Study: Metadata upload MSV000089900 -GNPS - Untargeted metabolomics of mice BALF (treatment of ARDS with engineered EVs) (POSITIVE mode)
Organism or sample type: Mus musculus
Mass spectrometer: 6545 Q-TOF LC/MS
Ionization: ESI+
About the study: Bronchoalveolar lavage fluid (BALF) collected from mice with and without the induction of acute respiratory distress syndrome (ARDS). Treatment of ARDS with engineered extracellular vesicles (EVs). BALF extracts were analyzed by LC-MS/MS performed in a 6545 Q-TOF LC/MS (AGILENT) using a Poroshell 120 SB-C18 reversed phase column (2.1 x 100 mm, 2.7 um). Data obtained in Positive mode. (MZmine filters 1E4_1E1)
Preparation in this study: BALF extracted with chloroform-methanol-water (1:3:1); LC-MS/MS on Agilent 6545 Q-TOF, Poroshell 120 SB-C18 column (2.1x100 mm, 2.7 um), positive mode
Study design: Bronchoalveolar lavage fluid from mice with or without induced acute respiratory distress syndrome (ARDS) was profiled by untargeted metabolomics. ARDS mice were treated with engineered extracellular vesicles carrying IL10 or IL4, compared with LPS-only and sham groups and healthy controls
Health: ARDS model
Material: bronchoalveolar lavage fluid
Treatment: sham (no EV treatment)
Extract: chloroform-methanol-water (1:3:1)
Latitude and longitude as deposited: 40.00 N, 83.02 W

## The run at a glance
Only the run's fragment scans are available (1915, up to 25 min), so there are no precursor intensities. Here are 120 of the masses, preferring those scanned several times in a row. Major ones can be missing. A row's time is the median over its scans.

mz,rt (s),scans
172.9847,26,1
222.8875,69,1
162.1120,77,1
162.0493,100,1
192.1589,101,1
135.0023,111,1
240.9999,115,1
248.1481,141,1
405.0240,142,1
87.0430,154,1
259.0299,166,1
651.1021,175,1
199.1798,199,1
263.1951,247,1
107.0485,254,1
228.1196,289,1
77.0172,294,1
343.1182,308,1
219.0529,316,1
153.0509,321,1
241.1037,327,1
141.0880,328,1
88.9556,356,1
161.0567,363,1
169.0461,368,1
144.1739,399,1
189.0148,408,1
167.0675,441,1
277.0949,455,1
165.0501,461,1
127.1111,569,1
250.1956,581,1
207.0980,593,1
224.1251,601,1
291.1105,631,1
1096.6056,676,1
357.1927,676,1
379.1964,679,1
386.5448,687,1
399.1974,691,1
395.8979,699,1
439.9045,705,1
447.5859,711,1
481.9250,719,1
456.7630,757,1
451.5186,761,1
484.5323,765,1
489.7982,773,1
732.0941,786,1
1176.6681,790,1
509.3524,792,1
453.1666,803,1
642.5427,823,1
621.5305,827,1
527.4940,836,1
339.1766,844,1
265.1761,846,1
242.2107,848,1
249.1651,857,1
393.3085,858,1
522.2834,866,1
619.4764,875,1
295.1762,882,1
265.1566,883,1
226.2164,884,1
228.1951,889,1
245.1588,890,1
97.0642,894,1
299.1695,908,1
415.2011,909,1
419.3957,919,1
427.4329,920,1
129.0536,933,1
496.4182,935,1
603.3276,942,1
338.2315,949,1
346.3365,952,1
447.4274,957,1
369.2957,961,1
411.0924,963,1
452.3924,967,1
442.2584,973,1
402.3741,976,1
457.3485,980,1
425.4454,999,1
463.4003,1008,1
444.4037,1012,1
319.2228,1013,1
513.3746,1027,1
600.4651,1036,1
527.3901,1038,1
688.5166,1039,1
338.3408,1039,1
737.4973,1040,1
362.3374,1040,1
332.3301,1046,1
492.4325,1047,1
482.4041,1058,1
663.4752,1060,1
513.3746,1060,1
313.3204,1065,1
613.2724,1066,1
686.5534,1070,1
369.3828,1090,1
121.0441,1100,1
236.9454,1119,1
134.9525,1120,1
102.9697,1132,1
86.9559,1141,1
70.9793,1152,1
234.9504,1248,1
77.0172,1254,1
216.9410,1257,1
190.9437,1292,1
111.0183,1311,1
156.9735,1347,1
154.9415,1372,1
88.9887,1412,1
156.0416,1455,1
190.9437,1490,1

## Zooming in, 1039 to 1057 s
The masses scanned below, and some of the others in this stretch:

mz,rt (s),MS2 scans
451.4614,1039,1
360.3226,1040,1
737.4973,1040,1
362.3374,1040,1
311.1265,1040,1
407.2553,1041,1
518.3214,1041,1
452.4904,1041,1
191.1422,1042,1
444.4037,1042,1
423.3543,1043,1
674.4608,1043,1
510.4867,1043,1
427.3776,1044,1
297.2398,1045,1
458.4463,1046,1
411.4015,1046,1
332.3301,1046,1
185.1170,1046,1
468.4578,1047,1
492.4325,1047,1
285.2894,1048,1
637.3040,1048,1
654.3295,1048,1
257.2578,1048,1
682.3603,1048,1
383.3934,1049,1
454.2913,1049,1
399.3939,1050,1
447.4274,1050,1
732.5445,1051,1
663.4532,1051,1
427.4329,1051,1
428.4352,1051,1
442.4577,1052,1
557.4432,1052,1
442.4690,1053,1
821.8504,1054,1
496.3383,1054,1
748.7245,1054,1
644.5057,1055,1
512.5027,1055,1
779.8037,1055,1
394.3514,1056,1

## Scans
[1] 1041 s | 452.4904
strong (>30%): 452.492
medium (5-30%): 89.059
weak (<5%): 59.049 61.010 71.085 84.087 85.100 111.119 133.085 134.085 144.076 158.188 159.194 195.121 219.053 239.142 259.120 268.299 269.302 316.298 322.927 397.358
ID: Not annotated.

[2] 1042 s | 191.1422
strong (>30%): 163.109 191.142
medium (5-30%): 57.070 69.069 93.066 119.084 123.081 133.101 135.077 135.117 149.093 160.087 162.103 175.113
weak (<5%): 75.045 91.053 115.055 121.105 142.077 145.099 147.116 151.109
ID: Ion formula probably C13H19O+. The call may need more than this one scan.

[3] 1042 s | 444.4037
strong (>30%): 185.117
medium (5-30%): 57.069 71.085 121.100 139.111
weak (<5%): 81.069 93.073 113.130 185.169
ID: The ion is C26H54NO4+. Class: Fatty Acyls.
Peak formulas, by exact mass:
  57.069 C4H9+
  71.085 C5H11+
  121.100 C9H13+
  139.111 C9H15O+
  185.117 C10H17O3+

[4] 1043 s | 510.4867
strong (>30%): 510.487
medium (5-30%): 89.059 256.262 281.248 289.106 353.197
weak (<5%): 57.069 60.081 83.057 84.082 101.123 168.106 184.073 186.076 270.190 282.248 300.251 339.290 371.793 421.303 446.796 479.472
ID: Tentatively the lipid Cer 32:1;O2 (C32H63NO3, [M+H]+).
Peak formulas, by exact mass:
  57.069 C4H9+
  256.262 C16H34NO+
  281.248 C18H33O2+
  339.290 C21H39O3+ (loss of C11H25N)
  510.487 precursor

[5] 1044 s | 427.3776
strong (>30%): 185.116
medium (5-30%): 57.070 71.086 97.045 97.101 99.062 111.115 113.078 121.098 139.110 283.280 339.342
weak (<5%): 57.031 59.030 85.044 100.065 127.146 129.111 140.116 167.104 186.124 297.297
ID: Ion C26H51O4+, likely [M+H]+ of C26H50O4; structure open. Class: Fatty Acyls.
Peak formulas, by exact mass:
  57.070 C4H9+
  71.086 C5H11+
  97.101 C7H13+
  185.116 C10H17O3+

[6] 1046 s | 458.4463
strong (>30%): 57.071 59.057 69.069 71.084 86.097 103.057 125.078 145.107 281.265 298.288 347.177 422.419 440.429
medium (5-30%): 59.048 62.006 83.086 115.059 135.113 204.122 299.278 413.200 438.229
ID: No confident match or formula.

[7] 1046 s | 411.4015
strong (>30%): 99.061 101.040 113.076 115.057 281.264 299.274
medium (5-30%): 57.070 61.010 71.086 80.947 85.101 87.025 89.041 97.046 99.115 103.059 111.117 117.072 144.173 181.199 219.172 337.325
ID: No confident match or formula.

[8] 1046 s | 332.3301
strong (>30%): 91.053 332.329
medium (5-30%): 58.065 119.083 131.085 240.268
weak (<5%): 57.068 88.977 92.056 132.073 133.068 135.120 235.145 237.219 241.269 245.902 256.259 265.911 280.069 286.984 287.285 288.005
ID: Tentatively Benzyl-dimethyl-tetradecylammonium, CCCCCCCCCCCCCC[N+](C)(C)Cc1ccccc1 or a related isomer (C23H42N, [M]+). The call may need more than this one scan.
Peak formulas, by exact mass:
  58.065 C3H8N+
  91.053 C7H7+
  131.085 C10H11+
  240.268 C16H34N+ (loss of C7H8)
  332.329 precursor

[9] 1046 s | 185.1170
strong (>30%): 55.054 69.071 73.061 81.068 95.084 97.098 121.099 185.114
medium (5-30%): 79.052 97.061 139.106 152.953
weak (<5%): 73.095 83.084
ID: Unknown.

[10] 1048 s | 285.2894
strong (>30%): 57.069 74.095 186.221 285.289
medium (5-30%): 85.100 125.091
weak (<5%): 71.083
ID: Ion C17H37N2O+, likely [M+H]+ of C17H36N2O; structure open. Class: Organic carbonic acids and derivatives.
Peak formulas, by exact mass:
  57.069 C4H9+
  74.095 C4H12N+
  85.100 C6H13+
  186.221 C12H28N+ (loss of C5H9NO)
  285.289 precursor
Chance of each structure for C17H36N2O [M+H]+:
  1-butyl-3-dodecylurea, CCCCCCCCCCCCNC(=O)NCCCC: 0.19
  none of these: 0.81

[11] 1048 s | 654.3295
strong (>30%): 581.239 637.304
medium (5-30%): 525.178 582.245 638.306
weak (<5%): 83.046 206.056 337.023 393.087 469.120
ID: Tentatively CC(C)(C)c1ccc(OP2(=O)OCC3(CO2)COP(=O)(Oc2ccc(C(C)(C)C)cc2C(C)(C)C)OC3)c(C(C)(C)C)c1 (C33H50O8P2, [M+NH4]+). This scan alone may not settle the call.
Peak formulas, by exact mass:
  525.178 C25H35O8P2+ (loss of C8H19N)
  581.239 C29H43O8P2+ (loss of C4H11N)
  637.304 C33H51O8P2+ (loss of NH3)
Chance of each structure for C33H50O8P2 [M+NH4]+:
  CC(C)(C)c1ccc(OP2(=O)OCC3(CO2)COP(=O)(Oc2ccc(C(C)(C)C)cc2C(C)(C)C)OC3)c(C(C)(C)C)c1: 0.58
  none of these: 0.42

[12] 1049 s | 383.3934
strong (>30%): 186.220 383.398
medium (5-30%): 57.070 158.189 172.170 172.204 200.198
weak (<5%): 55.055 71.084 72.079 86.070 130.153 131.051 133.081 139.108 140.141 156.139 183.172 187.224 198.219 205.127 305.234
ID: Unassigned.

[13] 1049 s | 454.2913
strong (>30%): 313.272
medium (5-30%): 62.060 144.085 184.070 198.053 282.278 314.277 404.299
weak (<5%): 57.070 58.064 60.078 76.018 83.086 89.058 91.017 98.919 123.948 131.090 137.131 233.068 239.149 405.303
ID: The ion is C21H45NO7P+. Class: Glycerophospholipids.
Peak formulas, by exact mass:
  62.060 C2H8NO+
  282.278 C18H36NO+ (loss of C3H9O6P)
  313.272 C19H37O3+ (loss of C2H8NO4P)

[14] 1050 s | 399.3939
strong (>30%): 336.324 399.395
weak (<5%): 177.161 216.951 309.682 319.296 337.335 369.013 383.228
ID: Candidate ion formulas, none certain: C24H51N2O2+, score 0.09.

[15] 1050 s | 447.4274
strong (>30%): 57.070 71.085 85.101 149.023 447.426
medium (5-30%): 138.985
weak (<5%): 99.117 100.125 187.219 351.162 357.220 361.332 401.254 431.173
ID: Unassigned.

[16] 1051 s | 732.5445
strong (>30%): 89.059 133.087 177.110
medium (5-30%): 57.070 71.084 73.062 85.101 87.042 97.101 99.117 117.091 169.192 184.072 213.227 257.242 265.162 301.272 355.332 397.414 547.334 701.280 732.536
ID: Ion formula probably C36H78NO13+. Class: Organooxygen compounds.
Peak formulas, by exact mass:
  57.070 C4H9+
  71.084 C5H11+
  85.101 C6H13+
  89.059 C4H9O2+
  97.101 C7H13+
  99.117 C7H15+
  117.091 C6H13O2+
  265.162 C12H25O6+
  301.272 C18H37O3+
  732.536 precursor

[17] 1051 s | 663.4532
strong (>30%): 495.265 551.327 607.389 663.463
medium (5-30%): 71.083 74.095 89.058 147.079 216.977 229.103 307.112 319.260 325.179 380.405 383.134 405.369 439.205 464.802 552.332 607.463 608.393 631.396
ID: Formula C42H63O4P, ion [M+H]+. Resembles Tris(2,4-di-tert-butylphenyl)phosphate (O(c1ccc(C(C)(C)C)cc1C(C)(C)C)P(=O)(Oc1ccc(C(C)(C)C)cc1C(C)(C)C)Oc1ccc(C(C)(C)C)cc1C(C)(C)C) but not peak for peak; possibly an isomer. Compound class: Organic acids and derivatives > Organic phosphoric acids and derivatives.
Peak formulas, by exact mass:
  495.265 C30H40O4P+ (loss of C12H24)
  551.327 C34H48O4P+ (loss of C8H16)
  607.389 C38H56O4P+ (loss of C4H8)

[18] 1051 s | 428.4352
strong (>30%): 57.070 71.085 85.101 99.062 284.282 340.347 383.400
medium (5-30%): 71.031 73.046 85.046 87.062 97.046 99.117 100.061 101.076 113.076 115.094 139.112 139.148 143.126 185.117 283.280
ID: Not annotated.

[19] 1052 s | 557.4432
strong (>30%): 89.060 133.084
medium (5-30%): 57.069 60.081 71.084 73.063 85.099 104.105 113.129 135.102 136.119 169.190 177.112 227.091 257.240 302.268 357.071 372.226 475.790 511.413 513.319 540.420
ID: No confident match or formula.

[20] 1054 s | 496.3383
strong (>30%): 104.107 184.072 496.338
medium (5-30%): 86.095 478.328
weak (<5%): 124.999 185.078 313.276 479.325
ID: LPC 16:0, C24H50NO7P, [M+H]+; lysophosphatidylcholine by its class-specific fragments. The spectrum gives chain length, not branching or attachment site.
Peak formulas, by exact mass:
  86.095 C5H12N+
  104.107 C5H14NO+
  184.072 C5H15NO4P+
  478.328 C24H49NO6P+ (loss of H2O)
  496.338 precursor

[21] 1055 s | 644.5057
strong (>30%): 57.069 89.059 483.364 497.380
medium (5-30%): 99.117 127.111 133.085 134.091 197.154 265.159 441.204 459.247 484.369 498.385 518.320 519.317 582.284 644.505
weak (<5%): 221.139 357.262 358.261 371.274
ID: Ion C36H70NO8+, likely [M+NH4]+ of C36H66O8; structure open. This scan alone may not settle the call.
Peak formulas, by exact mass:
  57.069 C4H9+
  99.117 C7H15+
  127.111 C8H15O+
  357.262 C20H37O5+
  483.364 C28H51O6+ (loss of C8H19NO2)
  497.380 C29H53O6+ (loss of C7H17NO2)
  644.505 precursor
Chance of each structure for C36H66O8 [M+NH4]+:
  2,3,4-tris(2-ethylhexanoyloxy)butyl 2-ethylhexanoate, CCCCC(CC)C(=O)OCC(OC(=O)C(CC)CCCC)C(COC(=O)C(CC)CCCC)OC(=O)C(CC)CCCC: 0.14
  CCCCC(CC)C(=O)OCC(COC(=O)C(CC)CCC)(COC(=O)C(CC)CCCC)COC(=O)C(CC)CCCC (in silico): 0.11
  none of these: 0.75

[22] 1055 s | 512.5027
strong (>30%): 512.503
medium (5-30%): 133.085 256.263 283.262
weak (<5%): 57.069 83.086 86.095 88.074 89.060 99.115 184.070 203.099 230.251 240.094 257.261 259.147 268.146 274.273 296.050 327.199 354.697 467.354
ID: The ion is C32H66NO3+.
Peak formulas, by exact mass:
  83.086 C6H11+
  99.115 C7H15+
  256.263 C16H34NO+
  274.273 C16H36NO2+
  283.262 C18H35O2+
  512.503 precursor

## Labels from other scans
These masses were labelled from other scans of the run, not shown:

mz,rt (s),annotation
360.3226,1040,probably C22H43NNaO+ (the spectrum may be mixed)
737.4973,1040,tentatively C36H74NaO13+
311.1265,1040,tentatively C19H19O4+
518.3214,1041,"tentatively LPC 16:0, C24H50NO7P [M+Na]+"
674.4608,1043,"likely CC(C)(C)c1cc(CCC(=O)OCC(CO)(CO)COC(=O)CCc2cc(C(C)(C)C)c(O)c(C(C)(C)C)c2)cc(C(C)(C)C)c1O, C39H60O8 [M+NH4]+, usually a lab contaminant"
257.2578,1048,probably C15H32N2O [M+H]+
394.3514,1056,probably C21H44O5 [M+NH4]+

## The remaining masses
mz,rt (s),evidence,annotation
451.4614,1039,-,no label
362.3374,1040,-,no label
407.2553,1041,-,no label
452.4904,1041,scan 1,no label
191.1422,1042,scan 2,tentatively C13H19O+
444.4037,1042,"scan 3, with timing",probably [M+NH4]+ of the molecule that gives 427.3776 (C26H50O4)
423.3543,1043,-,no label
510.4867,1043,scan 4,"tentatively Cer 32:1;O2, C32H63NO3 [M+H]+"
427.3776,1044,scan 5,probably C26H50O4 [M+H]+
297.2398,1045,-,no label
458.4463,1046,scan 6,no label
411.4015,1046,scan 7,no label
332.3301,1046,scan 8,"tentatively Benzyl-dimethyl-tetradecylammonium or an isomer, C23H42N [M]+, usually a lab contaminant"
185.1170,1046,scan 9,no label
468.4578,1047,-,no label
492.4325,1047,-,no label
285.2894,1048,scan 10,probably C17H36N2O [M+H]+
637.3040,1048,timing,"probably [M+H]+ of the molecule that gives 654.3295 (C33H50O8P2), usually a lab contaminant"
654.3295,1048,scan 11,"tentatively CC(C)(C)c1ccc(OP2(=O)OCC3(CO2)COP(=O)(Oc2ccc(C(C)(C)C)cc2C(C)(C)C)OC3)c(C(C)(C)C)c1, C33H50O8P2 [M+NH4]+, usually a lab contaminant"
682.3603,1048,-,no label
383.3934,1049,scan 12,no label
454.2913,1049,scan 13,C21H45NO7P+
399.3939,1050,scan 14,no label
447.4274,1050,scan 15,no label
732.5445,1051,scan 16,"tentatively C36H78NO13+, in a PEG-type series, so probably a contaminant"
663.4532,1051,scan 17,"tentatively Tris(2,4-di-tert-butylphenyl)phosphate or an isomer, C42H63O4P [M+H]+, usually a lab contaminant"
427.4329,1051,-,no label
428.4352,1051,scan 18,no label
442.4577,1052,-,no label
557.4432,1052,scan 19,no label
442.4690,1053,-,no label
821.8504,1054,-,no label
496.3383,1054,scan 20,"LPC 16:0, C24H50NO7P [M+H]+"
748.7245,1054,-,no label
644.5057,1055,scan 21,probably C36H66O8 [M+NH4]+
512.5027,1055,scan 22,C32H66NO3+
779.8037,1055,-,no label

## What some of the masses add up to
- At 1044 s, 2 masses probably come from one molecule, C26H50O4: 427.3776 [M+H]+ and 444.4037 [M+NH4]+.
- At 1048 s, 2 masses probably come from one molecule, tentatively CC(C)(C)c1ccc(OP2(=O)OCC3(CO2)COP(=O)(Oc2ccc(C(C)(C)C)cc2C(C)(C)C)OC3)c(C(C)(C)C)c1 (C33H50O8P2), usually a lab contaminant: 654.3295 [M+NH4]+ and 637.3040 [M+H]+.